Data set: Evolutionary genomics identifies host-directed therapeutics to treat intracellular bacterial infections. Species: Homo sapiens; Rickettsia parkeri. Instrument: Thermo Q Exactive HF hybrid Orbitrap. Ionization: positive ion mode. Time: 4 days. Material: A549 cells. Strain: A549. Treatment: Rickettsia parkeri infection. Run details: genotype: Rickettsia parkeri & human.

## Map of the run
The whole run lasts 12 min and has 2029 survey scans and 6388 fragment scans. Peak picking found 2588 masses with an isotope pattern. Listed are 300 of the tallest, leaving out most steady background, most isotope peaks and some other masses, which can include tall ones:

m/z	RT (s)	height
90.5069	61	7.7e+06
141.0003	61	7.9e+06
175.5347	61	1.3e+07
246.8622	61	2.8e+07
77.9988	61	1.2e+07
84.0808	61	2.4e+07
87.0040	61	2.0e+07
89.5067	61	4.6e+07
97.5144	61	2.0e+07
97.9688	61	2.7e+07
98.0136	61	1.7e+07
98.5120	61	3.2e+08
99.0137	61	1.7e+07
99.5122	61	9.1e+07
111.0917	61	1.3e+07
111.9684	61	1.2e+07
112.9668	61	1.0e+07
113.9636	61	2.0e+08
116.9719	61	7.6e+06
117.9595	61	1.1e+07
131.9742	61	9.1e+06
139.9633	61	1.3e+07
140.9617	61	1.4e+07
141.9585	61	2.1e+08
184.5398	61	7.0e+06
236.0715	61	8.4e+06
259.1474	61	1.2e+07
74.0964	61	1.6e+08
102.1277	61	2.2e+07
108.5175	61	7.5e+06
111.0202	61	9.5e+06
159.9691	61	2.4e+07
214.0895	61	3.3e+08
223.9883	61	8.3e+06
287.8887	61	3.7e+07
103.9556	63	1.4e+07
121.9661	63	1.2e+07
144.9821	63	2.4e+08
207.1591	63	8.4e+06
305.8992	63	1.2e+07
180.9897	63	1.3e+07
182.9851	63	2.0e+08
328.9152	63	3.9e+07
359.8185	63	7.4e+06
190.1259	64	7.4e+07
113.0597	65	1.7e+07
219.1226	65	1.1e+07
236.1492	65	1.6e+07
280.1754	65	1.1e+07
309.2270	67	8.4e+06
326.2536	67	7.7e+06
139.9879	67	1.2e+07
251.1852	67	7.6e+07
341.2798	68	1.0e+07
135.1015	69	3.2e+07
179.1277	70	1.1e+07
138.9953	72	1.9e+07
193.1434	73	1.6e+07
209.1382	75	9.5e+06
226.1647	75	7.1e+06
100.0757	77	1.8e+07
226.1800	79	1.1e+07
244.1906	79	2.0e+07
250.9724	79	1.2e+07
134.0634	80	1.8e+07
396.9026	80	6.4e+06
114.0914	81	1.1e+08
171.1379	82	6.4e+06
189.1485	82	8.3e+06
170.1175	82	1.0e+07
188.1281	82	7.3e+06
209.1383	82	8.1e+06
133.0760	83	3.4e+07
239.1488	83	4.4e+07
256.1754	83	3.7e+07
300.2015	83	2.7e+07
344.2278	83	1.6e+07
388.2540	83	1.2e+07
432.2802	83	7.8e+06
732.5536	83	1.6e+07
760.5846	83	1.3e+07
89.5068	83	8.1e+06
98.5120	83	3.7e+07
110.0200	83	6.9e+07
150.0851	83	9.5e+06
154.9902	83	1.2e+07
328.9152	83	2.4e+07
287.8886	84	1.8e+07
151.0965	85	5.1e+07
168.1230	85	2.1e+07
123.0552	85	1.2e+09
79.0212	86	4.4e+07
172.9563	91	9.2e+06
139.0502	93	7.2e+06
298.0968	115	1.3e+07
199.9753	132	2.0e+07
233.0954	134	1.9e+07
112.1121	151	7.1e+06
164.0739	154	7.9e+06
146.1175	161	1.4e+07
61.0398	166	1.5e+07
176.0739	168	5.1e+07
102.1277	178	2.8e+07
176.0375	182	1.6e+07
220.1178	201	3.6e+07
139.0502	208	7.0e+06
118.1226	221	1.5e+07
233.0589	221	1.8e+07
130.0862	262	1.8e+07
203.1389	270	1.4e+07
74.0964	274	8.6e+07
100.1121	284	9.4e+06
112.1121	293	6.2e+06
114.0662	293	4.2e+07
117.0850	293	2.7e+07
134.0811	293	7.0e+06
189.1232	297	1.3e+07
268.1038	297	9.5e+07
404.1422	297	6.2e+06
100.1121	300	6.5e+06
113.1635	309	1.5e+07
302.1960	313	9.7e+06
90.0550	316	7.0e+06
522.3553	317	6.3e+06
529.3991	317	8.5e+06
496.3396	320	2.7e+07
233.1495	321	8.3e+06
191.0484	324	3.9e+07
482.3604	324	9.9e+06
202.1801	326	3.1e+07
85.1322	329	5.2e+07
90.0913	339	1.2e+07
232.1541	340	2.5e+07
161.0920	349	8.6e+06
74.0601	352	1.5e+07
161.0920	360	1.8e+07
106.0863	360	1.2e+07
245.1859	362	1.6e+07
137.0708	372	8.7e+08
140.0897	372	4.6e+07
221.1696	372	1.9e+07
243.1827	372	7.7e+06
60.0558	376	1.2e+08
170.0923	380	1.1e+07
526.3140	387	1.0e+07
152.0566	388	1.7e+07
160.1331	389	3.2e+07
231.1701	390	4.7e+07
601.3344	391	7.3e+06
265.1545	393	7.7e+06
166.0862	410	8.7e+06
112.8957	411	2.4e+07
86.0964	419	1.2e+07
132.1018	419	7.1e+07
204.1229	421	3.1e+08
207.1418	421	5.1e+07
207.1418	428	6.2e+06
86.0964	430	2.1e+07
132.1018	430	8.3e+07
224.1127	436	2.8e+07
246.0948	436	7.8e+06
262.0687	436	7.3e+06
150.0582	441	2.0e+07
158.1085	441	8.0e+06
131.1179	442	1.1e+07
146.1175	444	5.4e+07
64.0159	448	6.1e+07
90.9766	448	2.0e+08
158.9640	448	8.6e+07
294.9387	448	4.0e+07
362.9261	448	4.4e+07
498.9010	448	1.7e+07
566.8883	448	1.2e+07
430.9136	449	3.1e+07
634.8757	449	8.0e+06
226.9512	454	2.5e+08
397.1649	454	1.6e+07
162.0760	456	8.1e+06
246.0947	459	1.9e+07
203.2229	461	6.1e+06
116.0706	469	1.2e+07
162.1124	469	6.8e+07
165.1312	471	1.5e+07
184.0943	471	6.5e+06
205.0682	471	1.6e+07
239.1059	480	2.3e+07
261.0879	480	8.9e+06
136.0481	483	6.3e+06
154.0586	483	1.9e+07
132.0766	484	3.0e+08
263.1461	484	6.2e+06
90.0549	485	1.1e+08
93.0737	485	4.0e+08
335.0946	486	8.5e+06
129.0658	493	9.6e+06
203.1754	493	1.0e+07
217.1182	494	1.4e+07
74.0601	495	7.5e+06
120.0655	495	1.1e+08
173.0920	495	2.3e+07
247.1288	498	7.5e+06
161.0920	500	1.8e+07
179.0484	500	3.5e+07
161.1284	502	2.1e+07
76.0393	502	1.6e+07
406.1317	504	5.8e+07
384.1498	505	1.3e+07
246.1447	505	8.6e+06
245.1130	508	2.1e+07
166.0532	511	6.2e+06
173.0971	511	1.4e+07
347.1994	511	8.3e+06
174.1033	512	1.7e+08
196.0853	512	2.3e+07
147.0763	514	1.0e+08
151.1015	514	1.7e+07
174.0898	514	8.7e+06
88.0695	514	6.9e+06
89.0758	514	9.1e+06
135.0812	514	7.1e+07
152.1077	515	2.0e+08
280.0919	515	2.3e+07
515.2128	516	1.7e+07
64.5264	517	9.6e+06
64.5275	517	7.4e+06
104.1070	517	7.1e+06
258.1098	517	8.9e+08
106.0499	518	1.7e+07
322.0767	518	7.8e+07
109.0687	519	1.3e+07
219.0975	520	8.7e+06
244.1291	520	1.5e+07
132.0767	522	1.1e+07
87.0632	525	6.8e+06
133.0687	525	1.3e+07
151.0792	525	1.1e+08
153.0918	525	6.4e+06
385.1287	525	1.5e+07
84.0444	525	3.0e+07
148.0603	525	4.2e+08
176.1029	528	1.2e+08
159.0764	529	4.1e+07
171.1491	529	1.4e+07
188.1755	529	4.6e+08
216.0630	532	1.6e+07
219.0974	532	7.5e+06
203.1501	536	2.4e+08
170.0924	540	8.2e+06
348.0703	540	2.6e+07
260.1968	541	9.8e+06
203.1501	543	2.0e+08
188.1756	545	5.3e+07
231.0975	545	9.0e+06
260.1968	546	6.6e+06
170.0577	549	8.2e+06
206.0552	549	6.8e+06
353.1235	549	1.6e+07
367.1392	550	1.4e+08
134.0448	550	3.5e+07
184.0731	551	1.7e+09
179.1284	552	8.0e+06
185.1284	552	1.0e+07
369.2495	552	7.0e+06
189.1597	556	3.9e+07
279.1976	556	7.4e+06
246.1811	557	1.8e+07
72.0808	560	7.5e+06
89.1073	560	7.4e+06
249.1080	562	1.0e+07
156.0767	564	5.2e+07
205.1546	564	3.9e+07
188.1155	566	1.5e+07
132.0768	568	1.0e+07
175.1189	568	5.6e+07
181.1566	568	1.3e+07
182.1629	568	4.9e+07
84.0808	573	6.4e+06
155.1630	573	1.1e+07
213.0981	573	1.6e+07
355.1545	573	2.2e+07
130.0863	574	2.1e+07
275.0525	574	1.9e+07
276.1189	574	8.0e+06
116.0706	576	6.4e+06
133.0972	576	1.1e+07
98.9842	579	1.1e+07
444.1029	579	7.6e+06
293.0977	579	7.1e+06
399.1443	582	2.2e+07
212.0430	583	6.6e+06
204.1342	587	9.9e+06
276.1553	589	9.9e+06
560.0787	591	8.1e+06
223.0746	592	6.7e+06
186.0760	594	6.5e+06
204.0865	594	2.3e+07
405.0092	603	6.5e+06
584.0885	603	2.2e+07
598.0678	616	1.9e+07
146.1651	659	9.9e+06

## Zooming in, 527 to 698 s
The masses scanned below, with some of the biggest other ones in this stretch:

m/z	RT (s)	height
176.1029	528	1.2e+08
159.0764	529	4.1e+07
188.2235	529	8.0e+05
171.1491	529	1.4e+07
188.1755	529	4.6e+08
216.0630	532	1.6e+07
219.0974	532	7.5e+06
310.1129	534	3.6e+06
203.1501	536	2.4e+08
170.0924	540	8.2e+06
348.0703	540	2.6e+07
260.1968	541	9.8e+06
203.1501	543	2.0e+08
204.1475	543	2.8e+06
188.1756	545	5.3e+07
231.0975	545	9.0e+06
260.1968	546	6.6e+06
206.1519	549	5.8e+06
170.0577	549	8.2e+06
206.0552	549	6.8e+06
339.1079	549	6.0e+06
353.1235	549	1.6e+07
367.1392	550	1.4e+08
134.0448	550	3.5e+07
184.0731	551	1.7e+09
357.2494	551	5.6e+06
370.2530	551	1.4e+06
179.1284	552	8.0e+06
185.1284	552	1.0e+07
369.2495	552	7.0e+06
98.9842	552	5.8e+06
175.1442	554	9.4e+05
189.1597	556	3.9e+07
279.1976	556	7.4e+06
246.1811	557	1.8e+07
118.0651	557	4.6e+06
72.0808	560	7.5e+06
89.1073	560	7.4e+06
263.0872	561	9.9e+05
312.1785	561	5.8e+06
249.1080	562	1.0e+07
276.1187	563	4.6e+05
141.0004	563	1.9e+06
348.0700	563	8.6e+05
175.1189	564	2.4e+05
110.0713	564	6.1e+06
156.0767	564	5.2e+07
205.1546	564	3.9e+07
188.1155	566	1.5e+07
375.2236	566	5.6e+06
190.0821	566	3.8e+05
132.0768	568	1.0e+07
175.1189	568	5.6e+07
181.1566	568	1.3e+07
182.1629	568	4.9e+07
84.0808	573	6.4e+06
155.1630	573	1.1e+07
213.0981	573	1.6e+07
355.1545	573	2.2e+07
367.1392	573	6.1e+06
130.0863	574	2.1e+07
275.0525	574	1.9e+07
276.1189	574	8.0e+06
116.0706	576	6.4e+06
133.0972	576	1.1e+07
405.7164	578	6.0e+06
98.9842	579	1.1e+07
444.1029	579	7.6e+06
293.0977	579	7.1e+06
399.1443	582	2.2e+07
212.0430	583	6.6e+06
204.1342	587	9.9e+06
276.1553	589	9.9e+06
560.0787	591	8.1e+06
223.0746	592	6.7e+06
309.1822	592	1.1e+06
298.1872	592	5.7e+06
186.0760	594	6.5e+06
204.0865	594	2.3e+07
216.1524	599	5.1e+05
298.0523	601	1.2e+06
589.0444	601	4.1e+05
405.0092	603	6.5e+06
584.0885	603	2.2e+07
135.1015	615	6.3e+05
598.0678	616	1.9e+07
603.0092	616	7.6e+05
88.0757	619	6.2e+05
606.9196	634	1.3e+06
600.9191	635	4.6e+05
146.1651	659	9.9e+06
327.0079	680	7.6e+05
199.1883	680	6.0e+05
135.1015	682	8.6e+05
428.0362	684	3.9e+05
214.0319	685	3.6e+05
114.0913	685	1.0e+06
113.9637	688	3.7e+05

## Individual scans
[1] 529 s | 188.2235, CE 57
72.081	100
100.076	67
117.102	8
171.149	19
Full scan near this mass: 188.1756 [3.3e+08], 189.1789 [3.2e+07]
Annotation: No confident match or formula. The spectrum may be mixed.

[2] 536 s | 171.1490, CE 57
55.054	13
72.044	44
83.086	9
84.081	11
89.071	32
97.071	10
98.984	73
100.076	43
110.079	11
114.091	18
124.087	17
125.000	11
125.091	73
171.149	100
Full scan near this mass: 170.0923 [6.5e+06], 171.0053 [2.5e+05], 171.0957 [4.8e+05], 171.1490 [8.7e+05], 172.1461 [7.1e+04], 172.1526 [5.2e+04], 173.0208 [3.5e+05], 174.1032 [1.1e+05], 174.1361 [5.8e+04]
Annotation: The ion is C9H19N2O+. A better scan would help confirm this.

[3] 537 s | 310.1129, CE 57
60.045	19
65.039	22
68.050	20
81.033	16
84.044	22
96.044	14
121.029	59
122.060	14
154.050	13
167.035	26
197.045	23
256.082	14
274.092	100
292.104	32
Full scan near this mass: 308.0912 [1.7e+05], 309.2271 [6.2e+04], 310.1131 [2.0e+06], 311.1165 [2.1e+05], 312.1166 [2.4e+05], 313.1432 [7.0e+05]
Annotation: Tentatively N-acetylneuraminate, CC(=O)NC1C(O)CC(O)(C(=O)O)OC1C(O)C(O)CO (C11H19NO9, [M+H]+). Likely class: Organooxygen compounds.
Peak assignments:
  292.104 C11H18NO8+
  274.092 C11H16NO7+
  256.082 C11H14NO6+
  197.045 C9H9O5+
  167.035 C8H7O4+
  154.050 C7H8NO3+
  122.060 C7H8NO+
  121.029 C7H5O2+
  96.044 C5H6NO+
  84.044 C4H6NO+
  81.033 C5H5O+
  68.050 C4H6N+
  65.039 C5H5+
  60.045 C2H6NO+
Ranked candidates for C11H19NO9 [M+H]+:
  N-acetylneuraminate, CC(=O)NC1C(O)CC(O)(C(=O)O)OC1C(O)C(O)CO, p=0.65
  Aceneuramic acid, CC(=O)NC(C(O)CC(=O)C(=O)O)C(O)C(O)C(O)CO, p=0.06
  other, p=0.29

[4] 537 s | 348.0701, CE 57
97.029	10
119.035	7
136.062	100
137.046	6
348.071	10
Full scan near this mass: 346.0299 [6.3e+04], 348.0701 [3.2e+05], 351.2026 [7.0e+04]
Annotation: [M+H]+ of C10H14N5O7P, probably adenosine 5'-monophosphate, Nc1ncnc2c1ncn2C1OC(COP(=O)(O)O)C(O)C1O. Likely class: Purine nucleotides.
Peak assignments:
  348.071 C10H15N5O7P+ precursor
  137.046 C5H5N4O+
  136.062 C5H6N5+ protonated adenine
  119.035 C5H3N4+
  97.029 C5H5O2+
Ranked candidates for C10H14N5O7P [M+H]+:
  adenosine 5'-monophosphate, Nc1ncnc2c1ncn2C1OC(COP(=O)(O)O)C(O)C1O, p=0.77
  2'-Adenylic acid, Nc1ncnc2c1ncn2C1OC(CO)C(O)C1OP(=O)(O)O, p=0.04
  3'-AMP, Nc1ncnc2c1ncn2C1OC(CO)C(OP(=O)(O)O)C1O, p=0.03
  other, p=0.16

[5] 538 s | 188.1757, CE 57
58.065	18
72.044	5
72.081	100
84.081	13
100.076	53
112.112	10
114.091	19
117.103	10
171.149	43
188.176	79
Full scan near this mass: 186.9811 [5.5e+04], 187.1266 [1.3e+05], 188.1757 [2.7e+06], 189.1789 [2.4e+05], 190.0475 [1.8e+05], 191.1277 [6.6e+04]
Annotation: [M+H]+, C9H21N3O, C(CCN)CNCCCNC(C)=O, N1-Acetylspermidine [level 2]. Class: Carboximidic acids and derivatives.
Peak assignments:
  188.176 C9H22N3O+ precursor
  171.149 C9H19N2O+
  117.103 C5H13N2O+ (piece *NCCCNC(C)=O)
  114.091 C6H12NO+
  112.112 C7H14N+
  100.076 C5H10NO+ (piece *CCCNC(C)=O)
  84.081 C5H10N+
  72.081 C4H10N+ (piece *CCCCN)
  72.044 C3H6NO+
  58.065 C3H8N+

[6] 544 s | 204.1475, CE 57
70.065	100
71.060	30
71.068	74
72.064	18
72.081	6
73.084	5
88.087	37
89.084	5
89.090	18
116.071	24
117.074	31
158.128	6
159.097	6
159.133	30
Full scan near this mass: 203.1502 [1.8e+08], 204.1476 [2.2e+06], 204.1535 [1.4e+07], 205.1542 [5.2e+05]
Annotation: Fragments with one fitting formula: 88.087 C3H10N3+, 72.081 C4H10N+, 71.060 C3H7N2+, 70.065 C4H8N+. The spectrum may be mixed.

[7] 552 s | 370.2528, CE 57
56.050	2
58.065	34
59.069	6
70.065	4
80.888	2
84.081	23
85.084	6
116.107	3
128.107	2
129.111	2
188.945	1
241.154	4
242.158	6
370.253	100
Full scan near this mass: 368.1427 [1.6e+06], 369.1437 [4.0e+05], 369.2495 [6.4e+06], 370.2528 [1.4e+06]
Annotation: Tentative composition C18H33N4O4+. The selected precursor is its M+1 isotope peak.

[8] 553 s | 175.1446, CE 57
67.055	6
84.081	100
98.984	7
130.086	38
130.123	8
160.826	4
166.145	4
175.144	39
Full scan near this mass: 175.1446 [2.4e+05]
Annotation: [M+H]+ of C8H18N2O2, probably N6,N6-Dimethyllysine, CN(C)CCCCC(N)C(=O)O. Likely class: Carboxylic acids and derivatives.
Peak assignments:
  175.144 C8H19N2O2+ precursor
  130.123 C7H16NO+
  130.086 C6H12NO2+
  84.081 C5H10N+
  67.055 C5H7+
Ranked candidates for C8H18N2O2 [M+H]+:
  N6,N6-Dimethyllysine, CN(C)CCCCC(N)C(=O)O, p=0.78
  other, p=0.22

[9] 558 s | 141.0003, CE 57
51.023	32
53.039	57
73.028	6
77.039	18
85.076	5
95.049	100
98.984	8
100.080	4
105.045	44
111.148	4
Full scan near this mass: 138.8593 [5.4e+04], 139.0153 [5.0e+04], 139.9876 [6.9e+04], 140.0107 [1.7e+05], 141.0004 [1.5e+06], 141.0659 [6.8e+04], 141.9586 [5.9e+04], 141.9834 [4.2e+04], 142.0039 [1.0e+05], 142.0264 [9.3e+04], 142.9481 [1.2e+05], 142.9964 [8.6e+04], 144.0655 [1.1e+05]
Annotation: The ion is C6H5O2S+. May be an in-source fragment. Much of the strong signal is not assigned to this ion.

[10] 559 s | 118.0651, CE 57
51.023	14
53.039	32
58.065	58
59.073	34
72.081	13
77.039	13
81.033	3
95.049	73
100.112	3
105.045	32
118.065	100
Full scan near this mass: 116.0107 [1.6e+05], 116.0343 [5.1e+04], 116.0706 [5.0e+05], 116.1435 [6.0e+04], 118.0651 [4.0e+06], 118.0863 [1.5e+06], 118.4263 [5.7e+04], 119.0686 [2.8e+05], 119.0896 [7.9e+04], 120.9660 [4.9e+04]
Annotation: The ion is C8H8N+.

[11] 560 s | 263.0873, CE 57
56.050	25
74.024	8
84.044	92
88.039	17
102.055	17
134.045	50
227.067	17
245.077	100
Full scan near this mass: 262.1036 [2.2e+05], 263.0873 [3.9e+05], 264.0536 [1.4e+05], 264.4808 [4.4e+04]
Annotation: [M+H]+ of C9H14N2O7; a weak lead is NC(CCC(=O)O)C(=O)NC(CC(=O)O)C(=O)O or something close to it. Likely class: Carboxylic acids and derivatives.
Peak assignments:
  245.077 C9H13N2O6+
  227.067 C9H11N2O5+
  134.045 C4H8NO4+
  102.055 C4H8NO2+
  88.039 C3H6NO2+
  84.044 C4H6NO+
  74.024 C2H4NO2+
  56.050 C3H6N+

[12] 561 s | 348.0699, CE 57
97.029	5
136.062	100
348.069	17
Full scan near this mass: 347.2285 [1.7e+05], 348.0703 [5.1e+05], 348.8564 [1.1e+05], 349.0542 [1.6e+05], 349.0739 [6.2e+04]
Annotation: [M+H]+ of C10H14N5O7P, probably adenosine 5'-monophosphate, Nc1ncnc2c1ncn2C1OC(COP(=O)(O)O)C(O)C1O. Likely class: Purine nucleotides.
Peak assignments:
  348.069 C10H15N5O7P+ precursor
  136.062 C5H6N5+ protonated adenine
  97.029 C5H5O2+
Ranked candidates for C10H14N5O7P [M+H]+:
  adenosine 5'-monophosphate, Nc1ncnc2c1ncn2C1OC(COP(=O)(O)O)C(O)C1O, p=0.77
  2'-Adenylic acid, Nc1ncnc2c1ncn2C1OC(CO)C(O)C1OP(=O)(O)O, p=0.04
  3'-AMP, Nc1ncnc2c1ncn2C1OC(CO)C(OP(=O)(O)O)C1O, p=0.03
  other, p=0.16

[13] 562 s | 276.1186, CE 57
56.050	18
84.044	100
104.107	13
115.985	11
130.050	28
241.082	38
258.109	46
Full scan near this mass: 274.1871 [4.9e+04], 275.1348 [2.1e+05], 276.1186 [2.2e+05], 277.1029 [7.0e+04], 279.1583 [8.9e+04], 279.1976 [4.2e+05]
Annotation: C10H18N3O6+; most likely C10H17N3O6 as [M+H]+. No structure assigned. Likely class: Carboxylic acids and derivatives.
Peak assignments:
  241.082 C10H13N2O5+
  130.050 C5H8NO3+
  115.985 C2N2O4+•
  104.107 C5H14NO+
  84.044 C4H6NO+
  56.050 C3H6N+
Ranked candidates for C10H17N3O6 [M+H]+:
  Gln-Glu, NC(=O)CCC(N)C(=O)NC(CCC(=O)O)C(=O)O, p=0.07
  Glu-Gln, NC(=O)CCC(NC(=O)C(N)CCC(=O)O)C(=O)O, p=0.07
  gamma-Glutamylglutamine, NC(=O)CCC(NC(=O)CCC(N)C(=O)O)C(=O)O, p=0.06
  other, p=0.80

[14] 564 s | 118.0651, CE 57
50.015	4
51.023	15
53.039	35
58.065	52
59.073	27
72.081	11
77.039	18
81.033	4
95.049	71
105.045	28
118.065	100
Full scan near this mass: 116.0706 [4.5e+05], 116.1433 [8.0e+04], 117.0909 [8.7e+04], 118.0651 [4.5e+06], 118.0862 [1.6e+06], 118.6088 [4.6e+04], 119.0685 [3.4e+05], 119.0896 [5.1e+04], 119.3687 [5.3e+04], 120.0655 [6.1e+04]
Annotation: The ion is C8H8N+.

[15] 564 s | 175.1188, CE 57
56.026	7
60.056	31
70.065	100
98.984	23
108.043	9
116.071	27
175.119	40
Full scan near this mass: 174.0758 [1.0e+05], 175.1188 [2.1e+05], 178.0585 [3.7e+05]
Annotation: [M+H]+ of C6H14N4O2, probably Arginine, NC(N)=NCCCC(N)C(=O)O. Likely class: Carboxylic acids and derivatives.
Peak assignments:
  175.119 C6H15N4O2+ precursor
  116.071 C5H10NO2+ (piece *CCCC(N)C(=O)O)
  70.065 C4H8N+
Ranked candidates for C6H14N4O2 [M+H]+:
  Arginine, NC(N)=NCCCC(N)C(=O)O, p=0.87
  other, p=0.13

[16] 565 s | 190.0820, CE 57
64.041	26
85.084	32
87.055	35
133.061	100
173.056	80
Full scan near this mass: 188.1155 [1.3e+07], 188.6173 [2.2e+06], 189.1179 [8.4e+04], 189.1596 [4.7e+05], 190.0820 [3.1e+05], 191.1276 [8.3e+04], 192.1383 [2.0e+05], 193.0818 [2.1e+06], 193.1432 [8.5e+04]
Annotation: C6H12N3O4+; most likely C6H11N3O4 as [M+H]+. No structure assigned.
Peak assignments:
  173.056 C6H9N2O4+
  133.061 C4H9N2O3+
  87.055 C3H7N2O+
Ranked candidates for C6H11N3O4 [M+H]+:
  Gly-Gly-Gly, NCC(=O)NCC(=O)NCC(=O)O, p=0.44
  formamidomethyl (2S)-2,4-diamino-4-oxobutanoate, NC(=O)CC(N)C(=O)OCNC=O, p=0.09
  Diglycylglycin, NCC(=O)N(CC(=O)O)C(=O)CN, p=0.03
  other, p=0.44

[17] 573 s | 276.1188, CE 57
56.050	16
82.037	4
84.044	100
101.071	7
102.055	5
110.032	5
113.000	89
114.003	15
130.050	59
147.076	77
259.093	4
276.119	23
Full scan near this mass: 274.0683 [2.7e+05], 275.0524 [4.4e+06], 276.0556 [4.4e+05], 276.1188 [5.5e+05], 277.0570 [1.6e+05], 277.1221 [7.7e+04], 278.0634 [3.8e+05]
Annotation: The ion is C10H18N3O6+. Likely class: Carboxylic acids and derivatives.
Peak assignments:
  276.119 C10H18N3O6+ precursor
  259.093 C10H15N2O6+
  147.076 C5H11N2O3+
  130.050 C5H8NO3+
  102.055 C4H8NO2+
  101.071 C4H9N2O+
  84.044 C4H6NO+
  56.050 C3H6N+

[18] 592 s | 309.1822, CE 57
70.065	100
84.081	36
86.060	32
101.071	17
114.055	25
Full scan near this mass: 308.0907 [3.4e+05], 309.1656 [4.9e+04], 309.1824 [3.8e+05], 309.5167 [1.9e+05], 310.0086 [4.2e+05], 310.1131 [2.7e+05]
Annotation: Fragments with one fitting formula: 114.055 C5H8NO2+, 101.071 C4H9N2O+, 86.060 C4H8NO+, 84.081 C5H10N+, 70.065 C4H8N+.

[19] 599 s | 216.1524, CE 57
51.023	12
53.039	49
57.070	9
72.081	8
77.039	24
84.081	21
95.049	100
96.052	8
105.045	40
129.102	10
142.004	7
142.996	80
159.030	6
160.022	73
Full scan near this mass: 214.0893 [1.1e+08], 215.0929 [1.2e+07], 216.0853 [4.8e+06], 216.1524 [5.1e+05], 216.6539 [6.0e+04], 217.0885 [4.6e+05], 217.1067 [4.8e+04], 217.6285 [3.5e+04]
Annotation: Fragments with one fitting formula: 84.081 C5H10N+, 72.081 C4H10N+, 57.070 C4H9+, 53.039 C4H5+. The spectrum may be mixed.

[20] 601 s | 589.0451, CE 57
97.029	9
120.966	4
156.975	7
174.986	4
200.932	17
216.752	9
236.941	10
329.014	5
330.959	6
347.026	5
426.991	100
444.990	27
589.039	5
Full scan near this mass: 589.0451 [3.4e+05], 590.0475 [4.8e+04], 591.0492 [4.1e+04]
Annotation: [M+Na]+ of C15H24N2O17P2. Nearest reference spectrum Uridine diphosphate glucose, O=c1ccn(C2OC(COP(=O)(O)OP(=O)(O)OC3OC(CO)C(O)C(O)C3O)C(O)C2O)c(=O)[nH]1; the fit is partial, so an isomer is as likely. Belongs to Pyrimidine nucleotides.

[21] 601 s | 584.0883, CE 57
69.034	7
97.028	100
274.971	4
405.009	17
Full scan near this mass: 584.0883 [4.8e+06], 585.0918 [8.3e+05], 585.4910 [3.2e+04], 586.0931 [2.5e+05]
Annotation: Appears at about the same time as scan 20, and together they fit one molecule, C15H24N2O17P2, as [M+Na]+ there and [M+NH4]+ here. The ion is then C15H28N3O17P2+.
Peak assignments:
  405.009 C9H15N2O12P2+
  274.971 C5H9O9P2+
  97.028 C5H5O2+
  69.034 C4H5O+

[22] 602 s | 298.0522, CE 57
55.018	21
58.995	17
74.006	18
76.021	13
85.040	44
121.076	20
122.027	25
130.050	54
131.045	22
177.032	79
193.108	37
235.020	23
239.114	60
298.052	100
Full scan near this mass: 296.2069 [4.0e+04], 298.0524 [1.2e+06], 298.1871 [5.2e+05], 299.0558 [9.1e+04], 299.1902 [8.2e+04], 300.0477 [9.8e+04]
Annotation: [M+H]+ of C8H15N3O5S2: Cystinylglycine, NC(CSSCC(N)C(=O)NCC(=O)O)C(=O)O, or an isomer much like it. Likely class: Carboxylic acids and derivatives.
Peak assignments:
  298.052 C8H16N3O5S2+ precursor
  235.020 C7H11N2O3S2+
  177.032 C5H9N2O3S+
  131.045 C4H7N2O3+
  130.050 C5H8NO3+
  122.027 C3H8NO2S+
  121.076 C7H9N2+
  85.040 C3H5N2O+
  76.021 C2H6NS+
  74.006 C2H4NS+
  58.995 C2H3S+
  55.018 C3H3O+

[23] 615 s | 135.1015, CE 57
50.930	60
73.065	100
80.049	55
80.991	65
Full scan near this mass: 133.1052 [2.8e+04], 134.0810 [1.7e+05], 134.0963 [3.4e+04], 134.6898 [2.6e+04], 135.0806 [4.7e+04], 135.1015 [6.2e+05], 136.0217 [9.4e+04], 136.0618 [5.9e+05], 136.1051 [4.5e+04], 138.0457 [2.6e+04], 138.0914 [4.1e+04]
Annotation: C6H15O3+; most likely C6H14O3 as [M+H]+. No structure assigned.

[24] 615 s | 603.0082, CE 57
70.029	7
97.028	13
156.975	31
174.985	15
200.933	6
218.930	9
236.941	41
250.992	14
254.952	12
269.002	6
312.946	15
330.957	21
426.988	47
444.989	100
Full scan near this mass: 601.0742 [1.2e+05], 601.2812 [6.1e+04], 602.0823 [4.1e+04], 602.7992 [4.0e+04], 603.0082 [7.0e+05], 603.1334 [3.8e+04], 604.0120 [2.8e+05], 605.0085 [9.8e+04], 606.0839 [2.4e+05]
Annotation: Fragments with one fitting formula: 97.028 C5H5O2+, 70.029 C3H4NO+.

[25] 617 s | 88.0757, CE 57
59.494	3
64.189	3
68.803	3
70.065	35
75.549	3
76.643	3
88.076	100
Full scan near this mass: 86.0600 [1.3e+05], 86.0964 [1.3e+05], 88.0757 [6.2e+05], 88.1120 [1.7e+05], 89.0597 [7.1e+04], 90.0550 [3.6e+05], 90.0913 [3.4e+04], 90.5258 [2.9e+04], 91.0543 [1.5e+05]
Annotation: C4H10NO+; most likely C4H9NO as [M+H]+. No structure assigned. A better scan would help confirm this.
Peak assignments:
  88.076 C4H10NO+ precursor
  70.065 C4H8N+
Ranked candidates for C4H9NO [M+H]+:
  Isobutyramide, CC(C)C(N)=O, p=0.14
  2-(1-Aziridinyl)ethanol, OCCN1CC1, p=0.04
  pyrrolidin-3-ol, OC1CCNC1, p=0.03
  other, p=0.79

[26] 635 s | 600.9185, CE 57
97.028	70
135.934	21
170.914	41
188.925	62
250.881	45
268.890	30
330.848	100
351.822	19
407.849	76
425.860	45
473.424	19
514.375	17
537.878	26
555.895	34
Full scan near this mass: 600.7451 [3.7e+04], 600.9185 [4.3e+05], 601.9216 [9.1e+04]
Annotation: Likely inorganic or metal-containing ion.

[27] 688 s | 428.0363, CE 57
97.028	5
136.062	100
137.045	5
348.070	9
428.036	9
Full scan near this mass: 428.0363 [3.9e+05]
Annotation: Tentatively Adenosine 5'-diphosphate, Nc1ncnc2c1ncn2C1OC(COP(=O)(O)OP(=O)(O)O)C(O)C1O (C10H15N5O10P2, [M+H]+). Likely class: Purine nucleotides.
Peak assignments:
  428.036 C10H16N5O10P2+ precursor
  348.070 C10H15N5O7P+
  136.062 C5H6N5+
  97.028 C5H5O2+
Ranked candidates for C10H15N5O10P2 [M+H]+:
  Adenosine 5'-diphosphate, Nc1ncnc2c1ncn2C1OC(COP(=O)(O)OP(=O)(O)O)C(O)C1O, p=0.69
  Adenosine 3',5'-diphosphate, Nc1ncnc2c1ncn2C1OC(COP(=O)(O)O)C(OP(=O)(O)O)C1O, p=0.05
  other, p=0.26

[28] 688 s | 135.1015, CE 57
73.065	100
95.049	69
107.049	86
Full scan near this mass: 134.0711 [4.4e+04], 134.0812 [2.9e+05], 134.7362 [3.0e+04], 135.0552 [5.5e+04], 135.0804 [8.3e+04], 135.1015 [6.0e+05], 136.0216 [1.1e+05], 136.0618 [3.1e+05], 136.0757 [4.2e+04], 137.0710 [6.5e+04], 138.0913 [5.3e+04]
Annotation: C6H15O3+; most likely C6H14O3 as [M+H]+. No structure assigned.

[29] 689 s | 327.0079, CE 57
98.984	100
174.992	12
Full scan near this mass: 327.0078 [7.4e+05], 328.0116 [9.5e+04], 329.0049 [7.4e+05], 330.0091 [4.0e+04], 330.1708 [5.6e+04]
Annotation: Tentative composition C9H19Cl3O4P+. Likely class: Organic phosphoric acids and derivatives.

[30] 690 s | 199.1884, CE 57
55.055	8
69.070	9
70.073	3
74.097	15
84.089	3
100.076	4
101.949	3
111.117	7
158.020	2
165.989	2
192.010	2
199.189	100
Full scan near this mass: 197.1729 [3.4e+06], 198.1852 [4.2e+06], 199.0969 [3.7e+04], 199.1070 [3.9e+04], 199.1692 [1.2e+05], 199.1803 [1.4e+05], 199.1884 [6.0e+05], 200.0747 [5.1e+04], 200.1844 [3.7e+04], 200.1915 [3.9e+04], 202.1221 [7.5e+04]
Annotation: [M+H]+ of C12H23NO, probably Azacyclotridecan-2-one, O=C1CCCCCCCCCCCN1. The selected precursor is its M+1 isotope peak.

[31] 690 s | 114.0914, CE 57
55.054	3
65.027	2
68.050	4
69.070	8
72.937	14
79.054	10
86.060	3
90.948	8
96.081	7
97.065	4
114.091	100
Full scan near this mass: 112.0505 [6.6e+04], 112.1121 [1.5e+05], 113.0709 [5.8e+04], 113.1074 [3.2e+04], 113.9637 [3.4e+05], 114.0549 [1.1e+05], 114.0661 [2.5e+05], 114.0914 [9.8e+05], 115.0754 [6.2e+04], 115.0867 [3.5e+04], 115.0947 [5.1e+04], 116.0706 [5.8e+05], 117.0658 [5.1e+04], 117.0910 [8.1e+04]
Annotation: The ion is C6H12NO+.
Peak assignments:
  114.091 C6H12NO+ precursor
  97.065 C6H9O+
  96.081 C6H10N+
  86.060 C4H8NO+
  79.054 C6H7+
  69.070 C5H9+
  68.050 C4H6N+
  55.054 C4H7+
Ranked candidates:
  Caprolactam, OC1=NCCCCC1 as [M+H]+, p=0.34
  Leucine, CC(C)CC(N)C(=O)O as [M+H-H2O]+, p=0.05
  Aminocaproic acid, NCCCCCC(=O)O as [M+H-H2O]+, p=0.04
  other, p=0.57

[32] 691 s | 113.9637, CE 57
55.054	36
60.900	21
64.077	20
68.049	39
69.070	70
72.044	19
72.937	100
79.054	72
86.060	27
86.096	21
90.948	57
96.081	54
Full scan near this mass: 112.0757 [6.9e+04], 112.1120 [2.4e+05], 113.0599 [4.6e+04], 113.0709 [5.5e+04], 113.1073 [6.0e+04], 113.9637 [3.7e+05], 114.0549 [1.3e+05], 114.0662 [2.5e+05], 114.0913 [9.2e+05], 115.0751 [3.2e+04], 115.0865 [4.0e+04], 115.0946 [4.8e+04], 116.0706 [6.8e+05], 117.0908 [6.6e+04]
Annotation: Reads as iron adduct ion (FeC2H4NO+). The spectrum may be mixed.

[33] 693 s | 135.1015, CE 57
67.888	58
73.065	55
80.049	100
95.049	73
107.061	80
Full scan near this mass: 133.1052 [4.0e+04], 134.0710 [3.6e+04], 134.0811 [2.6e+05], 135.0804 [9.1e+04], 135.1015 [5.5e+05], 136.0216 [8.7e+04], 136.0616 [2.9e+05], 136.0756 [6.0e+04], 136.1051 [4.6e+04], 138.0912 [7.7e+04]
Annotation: The ion is C6H15O3+. Much of the strong signal is not assigned to this ion.

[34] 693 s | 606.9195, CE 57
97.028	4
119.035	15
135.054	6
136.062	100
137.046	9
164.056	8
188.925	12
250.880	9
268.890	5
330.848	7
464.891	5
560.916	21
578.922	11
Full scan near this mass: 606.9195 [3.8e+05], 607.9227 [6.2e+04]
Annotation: Fragments with one fitting formula: 164.056 C6H6N5O+, 137.046 C5H5N4O+, 136.062 C5H6N5+, 119.035 C5H3N4+.

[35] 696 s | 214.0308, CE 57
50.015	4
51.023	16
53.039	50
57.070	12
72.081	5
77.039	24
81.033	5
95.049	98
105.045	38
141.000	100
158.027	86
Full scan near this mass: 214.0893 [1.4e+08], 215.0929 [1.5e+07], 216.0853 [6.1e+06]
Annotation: No confident match or formula. The spectrum may be mixed.

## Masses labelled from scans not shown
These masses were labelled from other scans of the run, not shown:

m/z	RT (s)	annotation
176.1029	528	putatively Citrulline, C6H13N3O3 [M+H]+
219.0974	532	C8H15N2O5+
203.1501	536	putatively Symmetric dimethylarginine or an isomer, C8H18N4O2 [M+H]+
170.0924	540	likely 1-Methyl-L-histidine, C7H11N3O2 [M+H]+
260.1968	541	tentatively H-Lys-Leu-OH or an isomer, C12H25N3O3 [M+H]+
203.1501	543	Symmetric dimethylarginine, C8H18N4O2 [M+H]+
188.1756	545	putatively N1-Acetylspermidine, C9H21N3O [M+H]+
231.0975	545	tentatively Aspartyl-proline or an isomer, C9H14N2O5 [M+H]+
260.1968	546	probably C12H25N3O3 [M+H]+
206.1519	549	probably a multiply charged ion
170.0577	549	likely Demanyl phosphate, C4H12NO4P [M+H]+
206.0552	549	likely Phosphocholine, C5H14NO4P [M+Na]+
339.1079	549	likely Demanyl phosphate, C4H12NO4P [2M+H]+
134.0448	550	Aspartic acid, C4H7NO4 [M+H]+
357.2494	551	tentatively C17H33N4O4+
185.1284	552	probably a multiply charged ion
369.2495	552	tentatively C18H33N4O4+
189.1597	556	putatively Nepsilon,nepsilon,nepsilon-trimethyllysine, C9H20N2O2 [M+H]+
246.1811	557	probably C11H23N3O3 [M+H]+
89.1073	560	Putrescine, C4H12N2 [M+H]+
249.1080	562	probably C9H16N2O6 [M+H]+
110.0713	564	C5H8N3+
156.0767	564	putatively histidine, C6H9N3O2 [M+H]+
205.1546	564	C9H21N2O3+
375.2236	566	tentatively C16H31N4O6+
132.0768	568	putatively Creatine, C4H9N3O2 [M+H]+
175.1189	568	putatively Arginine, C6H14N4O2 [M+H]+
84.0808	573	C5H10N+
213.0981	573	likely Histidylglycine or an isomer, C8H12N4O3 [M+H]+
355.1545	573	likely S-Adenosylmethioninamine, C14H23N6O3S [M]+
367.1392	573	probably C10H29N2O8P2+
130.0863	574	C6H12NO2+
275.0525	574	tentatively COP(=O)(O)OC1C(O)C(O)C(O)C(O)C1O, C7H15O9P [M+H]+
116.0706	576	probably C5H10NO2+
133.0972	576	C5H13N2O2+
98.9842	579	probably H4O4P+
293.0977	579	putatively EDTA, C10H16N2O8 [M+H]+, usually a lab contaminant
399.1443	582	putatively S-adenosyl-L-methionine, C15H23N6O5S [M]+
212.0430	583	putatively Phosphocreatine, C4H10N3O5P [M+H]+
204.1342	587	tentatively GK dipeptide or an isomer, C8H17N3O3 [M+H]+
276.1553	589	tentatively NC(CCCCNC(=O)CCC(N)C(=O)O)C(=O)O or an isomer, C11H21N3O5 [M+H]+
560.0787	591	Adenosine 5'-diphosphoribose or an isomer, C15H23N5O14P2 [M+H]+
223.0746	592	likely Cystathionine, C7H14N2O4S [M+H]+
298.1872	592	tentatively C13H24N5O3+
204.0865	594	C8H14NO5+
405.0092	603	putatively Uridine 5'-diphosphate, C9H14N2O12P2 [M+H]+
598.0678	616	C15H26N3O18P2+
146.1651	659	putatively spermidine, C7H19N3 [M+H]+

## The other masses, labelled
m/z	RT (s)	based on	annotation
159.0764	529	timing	probably [M+H-NH3]+ of the molecule that gives 176.1029 (putatively Citrulline)
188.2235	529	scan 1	no label
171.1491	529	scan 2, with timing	probably [M+H-NH3]+ of the molecule that gives 188.1755 (putatively N1-Acetylspermidine)
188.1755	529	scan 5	putatively N1-Acetylspermidine, C9H21N3O [M+H]+
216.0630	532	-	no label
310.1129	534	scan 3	tentatively N-acetylneuraminate, C11H19NO9 [M+H]+
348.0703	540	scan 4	likely adenosine 5'-monophosphate, C10H14N5O7P [M+H]+
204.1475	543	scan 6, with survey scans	probably an isotope peak of 203.1501
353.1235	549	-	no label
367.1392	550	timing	probably [2M+H]+ of the molecule that gives 206.0552 (likely Phosphocholine)
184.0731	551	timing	probably [M+H]+ of the molecule that gives 206.0552 (likely Phosphocholine)
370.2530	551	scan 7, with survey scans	probably an isotope peak of 369.2495
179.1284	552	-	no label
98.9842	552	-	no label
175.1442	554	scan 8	likely N6,N6-Dimethyllysine, C8H18N2O2 [M+H]+
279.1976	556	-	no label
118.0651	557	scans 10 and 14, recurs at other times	probably C8H8N+ (perhaps background, or a peak's tail)
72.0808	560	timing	probably [M+H-NH3]+ of the molecule that gives 89.1073 (Putrescine)
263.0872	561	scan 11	tentatively NC(CCC(=O)O)C(=O)NC(CC(=O)O)C(=O)O or an isomer, C9H14N2O7 [M+H]+
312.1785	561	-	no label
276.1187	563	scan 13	probably C10H17N3O6 [M+H]+
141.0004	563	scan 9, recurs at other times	probably C6H5O2S+ (the spectrum may be mixed) (perhaps background, or a peak's tail)
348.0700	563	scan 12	likely adenosine 5'-monophosphate, C10H14N5O7P [M+H]+
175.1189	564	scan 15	likely Arginine, C6H14N4O2 [M+H]+
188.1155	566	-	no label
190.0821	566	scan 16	probably C6H11N3O4 [M+H]+
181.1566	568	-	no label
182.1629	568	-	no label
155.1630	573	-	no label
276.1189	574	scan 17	C10H18N3O6+
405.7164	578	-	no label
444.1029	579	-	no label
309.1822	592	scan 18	no label
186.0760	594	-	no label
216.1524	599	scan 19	no label
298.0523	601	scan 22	Cystinylglycine or an isomer, C8H15N3O5S2 [M+H]+
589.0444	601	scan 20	tentatively Uridine diphosphate glucose or an isomer, C15H24N2O17P2 [M+Na]+
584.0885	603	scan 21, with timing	probably [M+NH4]+ of the molecule that gives 589.0444 (tentatively Uridine diphosphate glucose or an isomer)
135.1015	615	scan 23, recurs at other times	probably C6H14O3 [M+H]+ (perhaps background, or a peak's tail)
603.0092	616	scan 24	no label
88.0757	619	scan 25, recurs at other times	probably C4H9NO [M+H]+ (perhaps background, or a peak's tail)
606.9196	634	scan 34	no label
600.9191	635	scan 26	probably an inorganic or metal-containing ion
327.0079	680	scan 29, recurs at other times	tentatively C9H19Cl3O4P+ (perhaps background, or a peak's tail)
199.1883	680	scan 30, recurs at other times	perhaps an isotope peak of C12H24NO+ (perhaps background, or a peak's tail)
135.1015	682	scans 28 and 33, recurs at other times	probably C6H14O3 [M+H]+ (perhaps background, or a peak's tail)
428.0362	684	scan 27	tentatively Adenosine 5'-diphosphate, C10H15N5O10P2 [M+H]+
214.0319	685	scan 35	no label
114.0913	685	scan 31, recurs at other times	C6H12NO+ (perhaps background, or a peak's tail)
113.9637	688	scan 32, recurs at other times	probably an iron adduct ion (perhaps background, or a peak's tail)

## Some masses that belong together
- At 528 s, 2 masses probably come from one molecule, putatively Citrulline (C6H13N3O3): 176.1029 [M+H]+ and 159.0764 [M+H-NH3]+.
- At 529 s, 2 masses probably come from one molecule, putatively N1-Acetylspermidine (C9H21N3O): 188.1755 [M+H]+ and 171.1491 [M+H-NH3]+.
- At 549 s, 3 masses probably come from one molecule, likely Phosphocholine (C5H14NO4P): 206.0552 [M+Na]+, 184.0731 [M+H]+ and 367.1392 [2M+H]+.
- At 560 s, 2 masses probably come from one molecule, Putrescine (C4H12N2): 89.1073 [M+H]+ and 72.0808 [M+H-NH3]+.
- At 601 s, 2 masses probably come from one molecule, tentatively Uridine diphosphate glucose or an isomer (C15H24N2O17P2): 589.0444 [M+Na]+ and 584.0885 [M+NH4]+.